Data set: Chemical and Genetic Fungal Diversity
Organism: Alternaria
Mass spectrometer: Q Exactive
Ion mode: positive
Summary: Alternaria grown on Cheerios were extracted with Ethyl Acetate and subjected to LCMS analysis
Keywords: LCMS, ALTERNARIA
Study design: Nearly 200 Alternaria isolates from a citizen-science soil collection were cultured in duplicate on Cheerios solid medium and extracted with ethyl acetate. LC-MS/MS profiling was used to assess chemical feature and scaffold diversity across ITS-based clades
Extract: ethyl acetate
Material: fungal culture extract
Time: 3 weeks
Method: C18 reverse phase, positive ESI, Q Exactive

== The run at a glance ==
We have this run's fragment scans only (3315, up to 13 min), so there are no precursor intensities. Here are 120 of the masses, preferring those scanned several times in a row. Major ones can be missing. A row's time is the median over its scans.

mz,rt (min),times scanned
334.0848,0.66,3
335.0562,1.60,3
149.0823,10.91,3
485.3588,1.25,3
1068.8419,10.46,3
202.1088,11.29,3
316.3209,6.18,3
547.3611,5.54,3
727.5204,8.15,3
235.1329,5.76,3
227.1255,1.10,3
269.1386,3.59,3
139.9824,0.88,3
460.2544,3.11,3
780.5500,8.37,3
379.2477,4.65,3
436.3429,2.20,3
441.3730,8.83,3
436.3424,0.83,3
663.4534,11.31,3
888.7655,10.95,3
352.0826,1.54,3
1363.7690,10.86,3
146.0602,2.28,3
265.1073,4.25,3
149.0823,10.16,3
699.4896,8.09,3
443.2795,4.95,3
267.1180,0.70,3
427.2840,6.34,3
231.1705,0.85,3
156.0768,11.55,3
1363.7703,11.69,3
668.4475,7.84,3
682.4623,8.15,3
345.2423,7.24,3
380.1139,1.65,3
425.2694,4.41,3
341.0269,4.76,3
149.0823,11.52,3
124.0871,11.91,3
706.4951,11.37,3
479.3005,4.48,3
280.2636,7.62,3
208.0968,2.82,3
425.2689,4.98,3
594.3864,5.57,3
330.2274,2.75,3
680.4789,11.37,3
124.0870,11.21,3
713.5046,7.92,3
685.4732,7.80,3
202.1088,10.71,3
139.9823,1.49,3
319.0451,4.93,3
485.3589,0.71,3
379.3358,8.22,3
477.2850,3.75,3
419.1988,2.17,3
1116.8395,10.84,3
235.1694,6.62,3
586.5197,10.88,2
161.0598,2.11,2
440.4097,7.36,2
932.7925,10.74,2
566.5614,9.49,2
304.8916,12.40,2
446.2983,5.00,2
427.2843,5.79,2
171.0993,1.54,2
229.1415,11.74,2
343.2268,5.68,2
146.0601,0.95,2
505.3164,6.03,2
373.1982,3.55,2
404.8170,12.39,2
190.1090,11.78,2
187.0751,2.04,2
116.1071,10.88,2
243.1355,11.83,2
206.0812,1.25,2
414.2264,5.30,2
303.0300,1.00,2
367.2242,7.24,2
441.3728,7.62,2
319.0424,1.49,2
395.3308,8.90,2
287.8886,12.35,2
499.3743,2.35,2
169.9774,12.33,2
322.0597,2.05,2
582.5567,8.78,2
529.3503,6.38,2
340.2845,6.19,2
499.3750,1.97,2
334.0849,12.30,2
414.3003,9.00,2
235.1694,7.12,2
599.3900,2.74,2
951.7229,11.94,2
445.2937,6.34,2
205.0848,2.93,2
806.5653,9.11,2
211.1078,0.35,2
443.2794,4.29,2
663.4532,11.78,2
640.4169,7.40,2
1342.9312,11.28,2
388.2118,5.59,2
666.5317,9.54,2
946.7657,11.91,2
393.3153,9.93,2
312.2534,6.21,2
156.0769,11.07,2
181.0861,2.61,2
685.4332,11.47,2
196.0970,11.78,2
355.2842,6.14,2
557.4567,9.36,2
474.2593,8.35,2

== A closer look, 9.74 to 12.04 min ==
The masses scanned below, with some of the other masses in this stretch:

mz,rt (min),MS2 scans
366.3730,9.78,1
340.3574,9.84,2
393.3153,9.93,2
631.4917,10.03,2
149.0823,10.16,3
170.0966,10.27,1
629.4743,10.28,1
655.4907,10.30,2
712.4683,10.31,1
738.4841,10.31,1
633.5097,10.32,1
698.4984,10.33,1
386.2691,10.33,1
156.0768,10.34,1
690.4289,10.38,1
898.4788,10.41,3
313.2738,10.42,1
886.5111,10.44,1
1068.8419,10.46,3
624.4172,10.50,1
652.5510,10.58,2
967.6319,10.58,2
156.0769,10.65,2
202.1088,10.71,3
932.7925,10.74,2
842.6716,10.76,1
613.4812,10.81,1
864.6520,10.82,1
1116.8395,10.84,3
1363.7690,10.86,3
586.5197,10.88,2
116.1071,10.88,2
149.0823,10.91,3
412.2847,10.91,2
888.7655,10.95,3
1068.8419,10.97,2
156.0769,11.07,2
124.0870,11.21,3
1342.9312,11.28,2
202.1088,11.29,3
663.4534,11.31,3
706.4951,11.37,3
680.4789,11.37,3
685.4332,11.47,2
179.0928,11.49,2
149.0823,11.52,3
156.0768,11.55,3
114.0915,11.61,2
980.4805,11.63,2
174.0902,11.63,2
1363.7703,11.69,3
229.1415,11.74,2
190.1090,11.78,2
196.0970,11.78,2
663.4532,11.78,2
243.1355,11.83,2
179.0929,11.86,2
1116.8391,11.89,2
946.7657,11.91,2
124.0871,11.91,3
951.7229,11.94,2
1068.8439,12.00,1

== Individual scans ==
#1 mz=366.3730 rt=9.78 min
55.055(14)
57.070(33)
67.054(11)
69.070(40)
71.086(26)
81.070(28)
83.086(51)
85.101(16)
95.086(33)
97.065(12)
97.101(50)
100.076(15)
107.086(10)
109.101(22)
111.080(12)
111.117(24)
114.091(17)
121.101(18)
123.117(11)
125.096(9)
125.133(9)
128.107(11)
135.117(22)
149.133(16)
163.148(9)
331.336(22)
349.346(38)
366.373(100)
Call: Composition C24H48NO+; not identified further. Estimated probability 1.00. Likely class: Fatty Acyls.
Assigned peaks: 366.373 = precursor | 349.346 = C24H45O+ | 331.336 = C24H43+ | 163.148 = C12H19+ | 149.133 = C11H17+ | 135.117 = C10H15+ | 128.107 = C7H14NO+ | 125.133 = C9H17+ | 125.096 = C8H13O+ | 123.117 = C9H15+ | 121.101 = C9H13+ | 114.091 = C6H12NO+ | 111.117 = C8H15+ | 111.080 = C7H11O+ | 109.101 = C8H13+ | 107.086 = C8H11+ | 100.076 = C5H10NO+ | 97.101 = C7H13+ | 97.065 = C6H9O+ | 95.086 = C7H11+ | 85.101 = C6H13+ | 83.086 = C6H11+ | 81.070 = C6H9+ | 71.086 = C5H11+ | 69.070 = C5H9+ | 67.054 = C5H7+ | 57.070 = C4H9+ | 55.055 = C4H7+

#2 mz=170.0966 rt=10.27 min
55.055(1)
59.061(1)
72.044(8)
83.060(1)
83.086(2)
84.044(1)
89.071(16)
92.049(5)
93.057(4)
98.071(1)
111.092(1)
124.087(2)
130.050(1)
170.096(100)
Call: Composition C12H12N+; not identified further.

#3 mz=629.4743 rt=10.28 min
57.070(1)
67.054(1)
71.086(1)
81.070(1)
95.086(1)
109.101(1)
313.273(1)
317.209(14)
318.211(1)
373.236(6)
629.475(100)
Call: Ion formula probably C37H66NaO6+.
Assigned peaks: 629.475 = precursor | 373.236 = C21H34NaO4+ | 317.209 = C18H30NaO3+ | 313.273 = C19H37O3+ | 95.086 = C7H11+ | 81.070 = C6H9+ | 71.086 = C5H11+ | 57.070 = C4H9+

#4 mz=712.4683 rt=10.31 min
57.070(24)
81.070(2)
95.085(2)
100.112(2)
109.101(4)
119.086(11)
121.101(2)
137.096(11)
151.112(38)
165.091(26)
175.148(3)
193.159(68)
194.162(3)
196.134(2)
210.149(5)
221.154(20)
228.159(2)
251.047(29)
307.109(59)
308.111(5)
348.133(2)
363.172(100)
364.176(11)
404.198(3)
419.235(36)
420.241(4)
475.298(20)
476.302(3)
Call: Ranked ion formulas (unconfirmed): C35H72NO9P2+ 0.29. Small ions: 165.091 C10H13O2+, 151.112 C10H15O+, 137.096 C9H13O+, 119.086 C9H11+, 57.070 C4H9+.

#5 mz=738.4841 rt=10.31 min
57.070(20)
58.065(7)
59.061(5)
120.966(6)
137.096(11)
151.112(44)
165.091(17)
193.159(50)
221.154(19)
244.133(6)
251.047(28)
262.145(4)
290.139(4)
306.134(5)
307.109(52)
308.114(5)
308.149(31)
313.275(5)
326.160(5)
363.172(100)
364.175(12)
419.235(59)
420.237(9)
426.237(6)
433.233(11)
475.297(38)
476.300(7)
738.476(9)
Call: Small ions: 151.112 C10H15O+, 137.096 C9H13O+, 59.061 C2H7N2+, 58.065 C3H8N+, 57.070 C4H9+.

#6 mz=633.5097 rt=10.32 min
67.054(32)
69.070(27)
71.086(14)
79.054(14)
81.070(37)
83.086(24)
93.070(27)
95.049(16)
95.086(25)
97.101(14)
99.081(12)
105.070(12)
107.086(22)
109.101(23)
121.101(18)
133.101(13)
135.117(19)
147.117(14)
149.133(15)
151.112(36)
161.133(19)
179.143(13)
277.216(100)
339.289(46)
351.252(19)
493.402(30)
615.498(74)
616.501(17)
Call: Ion formula probably C39H69O6+.
Assigned peaks: 615.498 = C39H67O5+ | 351.252 = C21H35O4+ | 339.289 = C21H39O3+ | 277.216 = C18H29O2+ | 179.143 = C12H19O+ | 161.133 = C12H17+ | 151.112 = C10H15O+ | 149.133 = C11H17+ | 147.117 = C11H15+ | 135.117 = C10H15+ | 133.101 = C10H13+ | 121.101 = C9H13+ | 109.101 = C8H13+ | 107.086 = C8H11+ | 105.070 = C8H9+ | 99.081 = C6H11O+ | 97.101 = C7H13+ | 95.086 = C7H11+ | 95.049 = C6H7O+ | 93.070 = C7H9+ | 83.086 = C6H11+ | 81.070 = C6H9+ | 79.054 = C6H7+ | 71.086 = C5H11+ | 69.070 = C5H9+ | 67.054 = C5H7+

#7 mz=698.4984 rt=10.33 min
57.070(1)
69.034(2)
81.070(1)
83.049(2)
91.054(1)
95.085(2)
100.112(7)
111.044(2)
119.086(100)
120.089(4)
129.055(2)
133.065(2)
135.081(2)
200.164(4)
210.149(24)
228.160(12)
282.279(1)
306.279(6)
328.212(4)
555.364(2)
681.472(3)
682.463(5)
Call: Ion formula probably C42H68NO7+. A better scan would help confirm this. Estimated probability 0.84.
Assigned peaks: 306.279 = C20H36NO+ | 228.160 = C12H22NO3+ | 210.149 = C12H20NO2+ | 200.164 = C11H22NO2+ | 119.086 = C9H11+

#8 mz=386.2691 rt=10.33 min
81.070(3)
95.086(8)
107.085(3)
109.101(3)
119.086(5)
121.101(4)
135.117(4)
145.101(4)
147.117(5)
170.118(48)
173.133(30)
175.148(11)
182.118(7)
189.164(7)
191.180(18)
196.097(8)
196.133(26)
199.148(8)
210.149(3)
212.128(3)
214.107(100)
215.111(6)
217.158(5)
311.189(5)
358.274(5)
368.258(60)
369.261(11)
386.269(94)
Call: C24H36NO3+; most likely C24H35NO3 as [M+H]+. No structure assigned. Estimated probability 0.92.
Assigned peaks: 386.269 = precursor | 368.258 = C24H34NO2+ | 358.274 = C23H36NO2+ | 217.158 = C15H21O+ | 199.148 = C15H19+ | 196.133 = C11H18NO2+ | 196.097 = C10H14NO3+ | 191.180 = C14H23+ | 189.164 = C14H21+ | 182.118 = C10H16NO2+ | 175.148 = C13H19+ | 173.133 = C13H17+ | 170.118 = C9H16NO2+ | 147.117 = C11H15+ | 135.117 = C10H15+ | 119.086 = C9H11+ | 95.086 = C7H11+

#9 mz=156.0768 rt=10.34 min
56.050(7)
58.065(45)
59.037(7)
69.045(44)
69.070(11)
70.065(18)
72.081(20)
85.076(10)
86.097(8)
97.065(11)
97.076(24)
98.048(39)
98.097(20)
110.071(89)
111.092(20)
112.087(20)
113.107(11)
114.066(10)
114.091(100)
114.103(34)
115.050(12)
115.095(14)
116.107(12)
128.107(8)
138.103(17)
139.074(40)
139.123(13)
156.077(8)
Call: Composition C6H10N3O2+; not identified further. Estimated probability 0.97.
Assigned peaks: 156.077 = precursor | 139.074 = C6H9N3O+• | 115.050 = C4H7N2O2+ | 114.066 = C4H8N3O+ | 112.087 = C5H10N3+ | 110.071 = C5H8N3+ | 97.076 = C5H9N2+ | 85.076 = C4H9N2+ | 72.081 = C4H10N+ | 70.065 = C4H8N+ | 69.070 = C5H9+ | 69.045 = C3H5N2+ | 58.065 = C3H8N+ | 56.050 = C3H6N+

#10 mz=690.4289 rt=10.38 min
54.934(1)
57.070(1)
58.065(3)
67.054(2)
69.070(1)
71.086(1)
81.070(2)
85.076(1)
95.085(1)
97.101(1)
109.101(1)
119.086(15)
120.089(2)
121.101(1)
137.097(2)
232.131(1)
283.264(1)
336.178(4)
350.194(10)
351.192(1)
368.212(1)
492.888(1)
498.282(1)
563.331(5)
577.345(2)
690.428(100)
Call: C35H61N3NaO9+; most likely C35H61N3O9 as [M+Na]+. No structure assigned. Estimated probability 0.87. Likely class: Peptidomimetics. A better scan would help confirm this.
Candidates for C35H61N3O9 [M+Na]+, with the chance of each: CCC(C)C1C(=O)OC(C(C)C)C(=O)N(C)C(CC(C)C)C(=O)OC(C(C)C)C(=O)N(C)C(C(C)C)C(=O)OC(C(C)C)C(=O)N1C: 0.13 | Enniatin A1, CCC(C)C1C(=O)OC(C(C)C)C(=O)N(C)C(C(C)CC)C(=O)OC(C(C)C)C(=O)N(C)C(C(C)C)C(=O)OC(C(C)C)C(=O)N1C: 0.11 | CCC(C)C1OC(=O)C(C(C)C)N(C)C(=O)C(C(C)C)OC(=O)C(CC(C)C)N(C)C(=O)C(C(C)C)OC(=O)C(C(C)C)N(C)C1=O: 0.07 | Enniatin E, CCC(C)C1C(=O)OC(C(C)C)C(=O)N(C)C(C(C)C)C(=O)OC(C(C)C)C(=O)N(C)C(CC(C)C)C(=O)OC(C(C)C)C(=O)N1C: 0.04 | something else: 0.65
Assigned peaks: 690.428 = precursor | 577.345 = C29H50N2NaO8+ | 563.331 = C28H48N2NaO8+ | 368.212 = C25H26N3+ | 350.194 = C17H29NNaO5+ | 336.178 = C16H27NNaO5+ | 283.264 = C18H35O2+ | 232.131 = C12H19NNaO2+ | 137.097 = C9H13O+ | 121.101 = C9H13+ | 119.086 = C9H11+ | 109.101 = C8H13+ | 97.101 = C7H13+ | 95.085 = C7H11+ | 85.076 = C4H9N2+ | 81.070 = C6H9+ | 71.086 = C5H11+ | 69.070 = C5H9+ | 67.054 = C5H7+ | 58.065 = C3H8N+ | 57.070 = C4H9+

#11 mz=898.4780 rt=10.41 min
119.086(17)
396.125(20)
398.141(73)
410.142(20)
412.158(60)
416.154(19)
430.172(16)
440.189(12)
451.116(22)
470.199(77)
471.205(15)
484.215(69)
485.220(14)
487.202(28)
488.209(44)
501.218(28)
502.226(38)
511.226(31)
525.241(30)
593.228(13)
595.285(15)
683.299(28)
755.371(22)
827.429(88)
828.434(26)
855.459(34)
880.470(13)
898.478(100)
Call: Mass differences fit H2O to 880.470. Small ions: 119.086 C9H11+.

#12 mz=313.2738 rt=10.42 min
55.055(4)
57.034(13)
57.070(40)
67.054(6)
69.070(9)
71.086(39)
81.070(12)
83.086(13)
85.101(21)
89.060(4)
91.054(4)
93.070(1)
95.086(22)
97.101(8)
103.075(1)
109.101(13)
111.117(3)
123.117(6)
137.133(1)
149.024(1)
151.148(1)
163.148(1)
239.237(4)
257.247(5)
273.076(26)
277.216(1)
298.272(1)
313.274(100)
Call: Probably MG 16:0, C19H38O4, as [M+H-H2O]+. Estimated probability 0.81.
Assigned peaks: 313.274 = precursor | 257.247 = C16H33O2+ | 239.237 = C16H31O+ | 123.117 = C9H15+ | 111.117 = C8H15+ | 109.101 = C8H13+ | 97.101 = C7H13+ | 95.086 = C7H11+ | 91.054 = C7H7+ | 85.101 = C6H13+ | 83.086 = C6H11+ | 81.070 = C6H9+ | 71.086 = C5H11+ | 69.070 = C5H9+ | 67.054 = C5H7+ | 57.070 = C4H9+ | 57.034 = C3H5O+ | 55.055 = C4H7+

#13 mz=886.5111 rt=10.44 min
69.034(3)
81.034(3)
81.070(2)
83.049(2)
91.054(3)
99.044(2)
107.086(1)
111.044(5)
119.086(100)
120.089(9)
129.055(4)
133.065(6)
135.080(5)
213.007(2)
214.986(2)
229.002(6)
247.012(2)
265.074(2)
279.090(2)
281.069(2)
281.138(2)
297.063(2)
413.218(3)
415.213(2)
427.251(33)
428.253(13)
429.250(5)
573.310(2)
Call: Small ions: 135.080 C9H11O+, 119.086 C9H11+, 111.044 C6H7O2+.

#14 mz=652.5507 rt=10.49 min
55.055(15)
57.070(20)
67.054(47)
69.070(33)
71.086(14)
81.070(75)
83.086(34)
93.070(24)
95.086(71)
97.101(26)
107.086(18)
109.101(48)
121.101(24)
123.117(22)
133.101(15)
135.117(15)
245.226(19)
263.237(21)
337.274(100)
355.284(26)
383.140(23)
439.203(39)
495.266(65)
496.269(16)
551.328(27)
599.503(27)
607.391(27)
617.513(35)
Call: Ion formula probably C39H74NO6+.
Assigned peaks: 617.513 = C39H69O5+ | 599.503 = C39H67O4+ | 355.284 = C21H39O4+ | 337.274 = C21H37O3+ | 263.237 = C18H31O+ | 245.226 = C18H29+ | 135.117 = C10H15+ | 133.101 = C10H13+ | 123.117 = C9H15+ | 121.101 = C9H13+ | 109.101 = C8H13+ | 107.086 = C8H11+ | 97.101 = C7H13+ | 95.086 = C7H11+ | 93.070 = C7H9+ | 83.086 = C6H11+ | 81.070 = C6H9+ | 71.086 = C5H11+ | 69.070 = C5H9+ | 67.054 = C5H7+ | 57.070 = C4H9+ | 55.055 = C4H7+

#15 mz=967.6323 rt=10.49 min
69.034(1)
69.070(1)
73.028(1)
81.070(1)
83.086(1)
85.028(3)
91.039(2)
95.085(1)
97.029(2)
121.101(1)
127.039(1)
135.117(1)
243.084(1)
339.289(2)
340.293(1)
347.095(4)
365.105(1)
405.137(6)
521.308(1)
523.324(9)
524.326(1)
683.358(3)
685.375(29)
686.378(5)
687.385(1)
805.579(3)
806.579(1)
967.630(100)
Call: Mass differences fit C6H10O5 to 805.579. Small ions: 97.029 C5H5O2+, 91.039 C3H7O3+, 85.028 C4H5O2+.

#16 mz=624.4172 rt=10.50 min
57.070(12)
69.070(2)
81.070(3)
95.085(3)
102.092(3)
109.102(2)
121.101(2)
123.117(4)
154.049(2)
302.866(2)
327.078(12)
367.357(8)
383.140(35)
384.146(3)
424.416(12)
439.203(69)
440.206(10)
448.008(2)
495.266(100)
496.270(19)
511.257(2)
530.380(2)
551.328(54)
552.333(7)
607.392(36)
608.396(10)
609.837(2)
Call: Ion formula probably C38H59NO4P+. Estimated probability 0.64.
Candidates for C38H55O4P [M+NH4]+, with the chance of each: CC(C)(C)c1ccc(OP(=O)(Oc2ccc(C(C)(C)C)cc2C(C)(C)C)Oc2ccc(C(C)(C)C)cc2C(C)(C)C)cc1 (in silico): 0.17 | something else: 0.83
Assigned peaks: 607.392 = C38H56O4P+ | 551.328 = C34H48O4P+ | 495.266 = C30H40O4P+ | 439.203 = C26H32O4P+ | 383.140 = C22H24O4P+ | 327.078 = C18H16O4P+ | 123.117 = C9H15+ | 57.070 = C4H9+

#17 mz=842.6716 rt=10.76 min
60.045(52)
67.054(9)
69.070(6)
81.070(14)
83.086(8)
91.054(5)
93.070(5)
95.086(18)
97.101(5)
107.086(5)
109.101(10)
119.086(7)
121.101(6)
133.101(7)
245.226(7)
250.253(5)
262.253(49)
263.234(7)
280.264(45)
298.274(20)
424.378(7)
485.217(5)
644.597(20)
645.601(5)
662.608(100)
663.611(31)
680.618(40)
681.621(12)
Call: A weak lead: HexCer 42:2;O4, C48H91NO10, [M+H]+. Estimated probability 0.69.
Assigned peaks: 680.618 = C42H82NO5+ | 662.608 = C42H80NO4+ | 644.597 = C42H78NO3+ | 424.378 = C26H50NO3+ | 298.274 = C18H36NO2+ | 280.264 = C18H34NO+ | 262.253 = C18H32N+ | 250.253 = C17H32N+ | 245.226 = C18H29+ | 133.101 = C10H13+ | 121.101 = C9H13+ | 119.086 = C9H11+ | 109.101 = C8H13+ | 107.086 = C8H11+ | 97.101 = C7H13+ | 95.086 = C7H11+ | 93.070 = C7H9+ | 91.054 = C7H7+ | 83.086 = C6H11+ | 81.070 = C6H9+ | 69.070 = C5H9+ | 67.054 = C5H7+ | 60.045 = C2H6NO+

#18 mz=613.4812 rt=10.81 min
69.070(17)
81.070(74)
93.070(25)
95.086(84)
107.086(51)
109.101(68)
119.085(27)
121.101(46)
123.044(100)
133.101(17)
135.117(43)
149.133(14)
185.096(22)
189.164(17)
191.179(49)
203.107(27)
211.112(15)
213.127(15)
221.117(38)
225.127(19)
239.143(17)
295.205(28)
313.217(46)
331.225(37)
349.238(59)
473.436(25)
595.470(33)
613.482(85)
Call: Ion formula probably C37H66NaO5+. Another ion of the same compound would help confirm this. Estimated probability 0.89.
Assigned peaks: 613.482 = precursor | 595.470 = C37H64NaO4+ | 473.436 = C32H57O2+ | 349.238 = C21H33O4+ | 331.225 = C19H32NaO3+ | 313.217 = C21H29O2+ | 295.205 = C21H27O+ | 239.143 = C17H19O+ | 225.127 = C16H17O+ | 221.117 = C13H17O3+ | 213.127 = C15H17O+ | 211.112 = C15H15O+ | 203.107 = C13H15O2+ | 191.179 = C14H23+ | 189.164 = C14H21+ | 185.096 = C13H13O+ | 149.133 = C11H17+ | 135.117 = C10H15+ | 133.101 = C10H13+ | 123.044 = C7H7O2+ | 121.101 = C9H13+ | 119.085 = C9H11+ | 109.101 = C8H13+ | 107.086 = C8H11+ | 95.086 = C7H11+ | 93.070 = C7H9+ | 81.070 = C6H9+ | 69.070 = C5H9+

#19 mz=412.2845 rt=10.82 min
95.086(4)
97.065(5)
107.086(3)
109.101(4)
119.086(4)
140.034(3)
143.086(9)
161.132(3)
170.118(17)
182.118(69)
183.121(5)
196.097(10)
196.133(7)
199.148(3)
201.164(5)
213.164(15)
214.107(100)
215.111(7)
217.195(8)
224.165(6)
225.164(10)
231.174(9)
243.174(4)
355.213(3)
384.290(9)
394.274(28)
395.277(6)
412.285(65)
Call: Composition C26H38NO3+; not identified further. Estimated probability 0.99. Likely class: Prenol lipids.
Assigned peaks: 412.285 = precursor | 394.274 = C26H36NO2+ | 384.290 = C25H38NO2+ | 231.174 = C16H23O+ | 225.164 = C17H21+ | 224.165 = C13H22NO2+ | 217.195 = C16H25+ | 213.164 = C16H21+ | 201.164 = C15H21+ | 196.133 = C11H18NO2+ | 196.097 = C10H14NO3+ | 182.118 = C10H16NO2+ | 170.118 = C9H16NO2+ | 143.086 = C11H11+ | 119.086 = C9H11+ | 109.101 = C8H13+ | 97.065 = C6H9O+ | 95.086 = C7H11+

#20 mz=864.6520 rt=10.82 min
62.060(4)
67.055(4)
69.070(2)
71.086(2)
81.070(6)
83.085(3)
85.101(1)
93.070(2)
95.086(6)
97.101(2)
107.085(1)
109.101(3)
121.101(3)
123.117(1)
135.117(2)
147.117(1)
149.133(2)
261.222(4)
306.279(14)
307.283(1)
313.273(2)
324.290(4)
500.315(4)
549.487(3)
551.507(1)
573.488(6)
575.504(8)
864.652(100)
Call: Elutes with scan 17, and together they fit one molecule, C48H91NO10, as [M+H]+ there and [M+Na]+ here. A weak lead: HexCer 42:2;O4, C48H91NO10, [M+Na]+. Another ion of the same compound would help confirm this. Estimated probability 0.61.
Assigned peaks: 864.652 = precursor | 575.504 = C37H67O4+ | 573.488 = C37H65O4+ | 324.290 = C20H38NO2+ | 313.273 = C19H37O3+ | 306.279 = C20H36NO+ | 261.222 = C18H29O+ | 149.133 = C11H17+ | 147.117 = C11H15+ | 135.117 = C10H15+ | 123.117 = C9H15+ | 121.101 = C9H13+ | 109.101 = C8H13+ | 107.085 = C8H11+ | 97.101 = C7H13+ | 95.086 = C7H11+ | 93.070 = C7H9+ | 85.101 = C6H13+ | 83.085 = C6H11+ | 81.070 = C6H9+ | 71.086 = C5H11+ | 69.070 = C5H9+ | 67.055 = C5H7+ | 62.060 = C2H8NO+

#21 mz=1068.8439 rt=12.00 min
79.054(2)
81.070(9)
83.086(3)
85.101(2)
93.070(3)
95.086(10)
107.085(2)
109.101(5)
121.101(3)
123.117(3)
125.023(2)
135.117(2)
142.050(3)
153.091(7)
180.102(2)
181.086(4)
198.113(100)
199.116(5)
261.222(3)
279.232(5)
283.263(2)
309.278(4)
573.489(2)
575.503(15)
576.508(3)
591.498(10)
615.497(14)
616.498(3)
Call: Small ions: 95.086 C7H11+, 81.070 C6H9+.

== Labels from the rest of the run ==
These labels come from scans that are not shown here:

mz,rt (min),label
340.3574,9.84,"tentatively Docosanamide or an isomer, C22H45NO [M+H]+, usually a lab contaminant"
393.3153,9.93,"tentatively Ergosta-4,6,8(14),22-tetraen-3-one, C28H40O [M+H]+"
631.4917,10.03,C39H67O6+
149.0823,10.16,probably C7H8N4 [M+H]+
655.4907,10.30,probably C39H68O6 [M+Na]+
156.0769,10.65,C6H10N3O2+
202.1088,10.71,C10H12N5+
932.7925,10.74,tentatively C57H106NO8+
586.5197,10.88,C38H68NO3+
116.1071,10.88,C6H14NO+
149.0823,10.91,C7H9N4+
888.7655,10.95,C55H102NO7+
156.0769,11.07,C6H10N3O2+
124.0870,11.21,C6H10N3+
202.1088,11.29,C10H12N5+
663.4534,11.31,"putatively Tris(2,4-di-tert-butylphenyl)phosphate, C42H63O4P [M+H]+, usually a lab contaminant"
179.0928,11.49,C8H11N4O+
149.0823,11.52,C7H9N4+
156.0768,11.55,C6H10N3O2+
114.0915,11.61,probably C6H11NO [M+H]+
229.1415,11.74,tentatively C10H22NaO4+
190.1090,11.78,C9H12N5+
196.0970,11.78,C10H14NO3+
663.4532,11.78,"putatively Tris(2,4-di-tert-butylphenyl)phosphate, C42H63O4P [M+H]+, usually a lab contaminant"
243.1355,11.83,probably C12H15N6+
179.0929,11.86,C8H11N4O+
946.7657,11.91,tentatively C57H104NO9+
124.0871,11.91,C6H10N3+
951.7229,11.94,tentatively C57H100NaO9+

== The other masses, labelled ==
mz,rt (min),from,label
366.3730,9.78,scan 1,C24H48NO+
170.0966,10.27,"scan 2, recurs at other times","probably C12H12N+ (perhaps background, or a peak's tail)"
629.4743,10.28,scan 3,tentatively C37H66NaO6+
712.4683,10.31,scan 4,unlabelled
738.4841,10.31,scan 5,unlabelled
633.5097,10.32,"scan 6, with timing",probably [M+H]+ of the molecule that gives 655.4907 (C39H68O6)
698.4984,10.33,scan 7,tentatively C42H68NO7+
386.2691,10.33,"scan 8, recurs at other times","probably C24H35NO3 [M+H]+ (perhaps background, or a peak's tail)"
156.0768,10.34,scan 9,C6H10N3O2+
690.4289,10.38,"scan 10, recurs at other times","probably C35H61N3O9 [M+Na]+ (perhaps background, or a peak's tail)"
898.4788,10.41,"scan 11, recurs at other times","unlabelled (perhaps background, or a peak's tail)"
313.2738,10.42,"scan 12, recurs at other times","likely MG 16:0, C19H38O4 [M+H-H2O]+ (perhaps background, or a peak's tail)"
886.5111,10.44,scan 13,unlabelled
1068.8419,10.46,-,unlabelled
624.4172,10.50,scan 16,tentatively C38H59NO4P+
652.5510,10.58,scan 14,tentatively C39H74NO6+
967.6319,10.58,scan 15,unlabelled
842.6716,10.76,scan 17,"tentatively HexCer 42:2;O4, C48H91NO10 [M+H]+"
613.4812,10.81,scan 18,tentatively C37H66NaO5+
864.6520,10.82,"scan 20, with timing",probably [M+Na]+ of the molecule that gives 842.6716 (tentatively HexCer 42:2;O4)
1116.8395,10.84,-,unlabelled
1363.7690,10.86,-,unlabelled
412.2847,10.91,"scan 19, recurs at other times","C26H38NO3+ (perhaps background, or a peak's tail)"
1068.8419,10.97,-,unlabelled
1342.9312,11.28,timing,"probably [2M+NH4]+ of the molecule that gives 663.4534 (putatively Tris(2,4-di-tert-butylphenyl)phosphate), usually a lab contaminant"
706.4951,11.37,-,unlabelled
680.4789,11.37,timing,"probably [M+NH4]+ of the molecule that gives 663.4534 (putatively Tris(2,4-di-tert-butylphenyl)phosphate), usually a lab contaminant"
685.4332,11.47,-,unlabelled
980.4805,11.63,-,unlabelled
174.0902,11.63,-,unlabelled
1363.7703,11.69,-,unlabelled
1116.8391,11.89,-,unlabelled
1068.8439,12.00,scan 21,unlabelled

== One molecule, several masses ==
- At 10.30 min, 2 masses probably come from one molecule, C39H68O6: 655.4907 [M+Na]+ and 633.5097 [M+H]+.
- At 10.76 min, 2 masses probably come from one molecule, tentatively HexCer 42:2;O4 (C48H91NO10): 842.6716 [M+H]+ and 864.6520 [M+Na]+.
- At 11.31 min, 3 masses probably come from one molecule, putatively Tris(2,4-di-tert-butylphenyl)phosphate (C42H63O4P), usually a lab contaminant: 663.4534 [M+H]+, 680.4789 [M+NH4]+ and 1342.9312 [2M+NH4]+.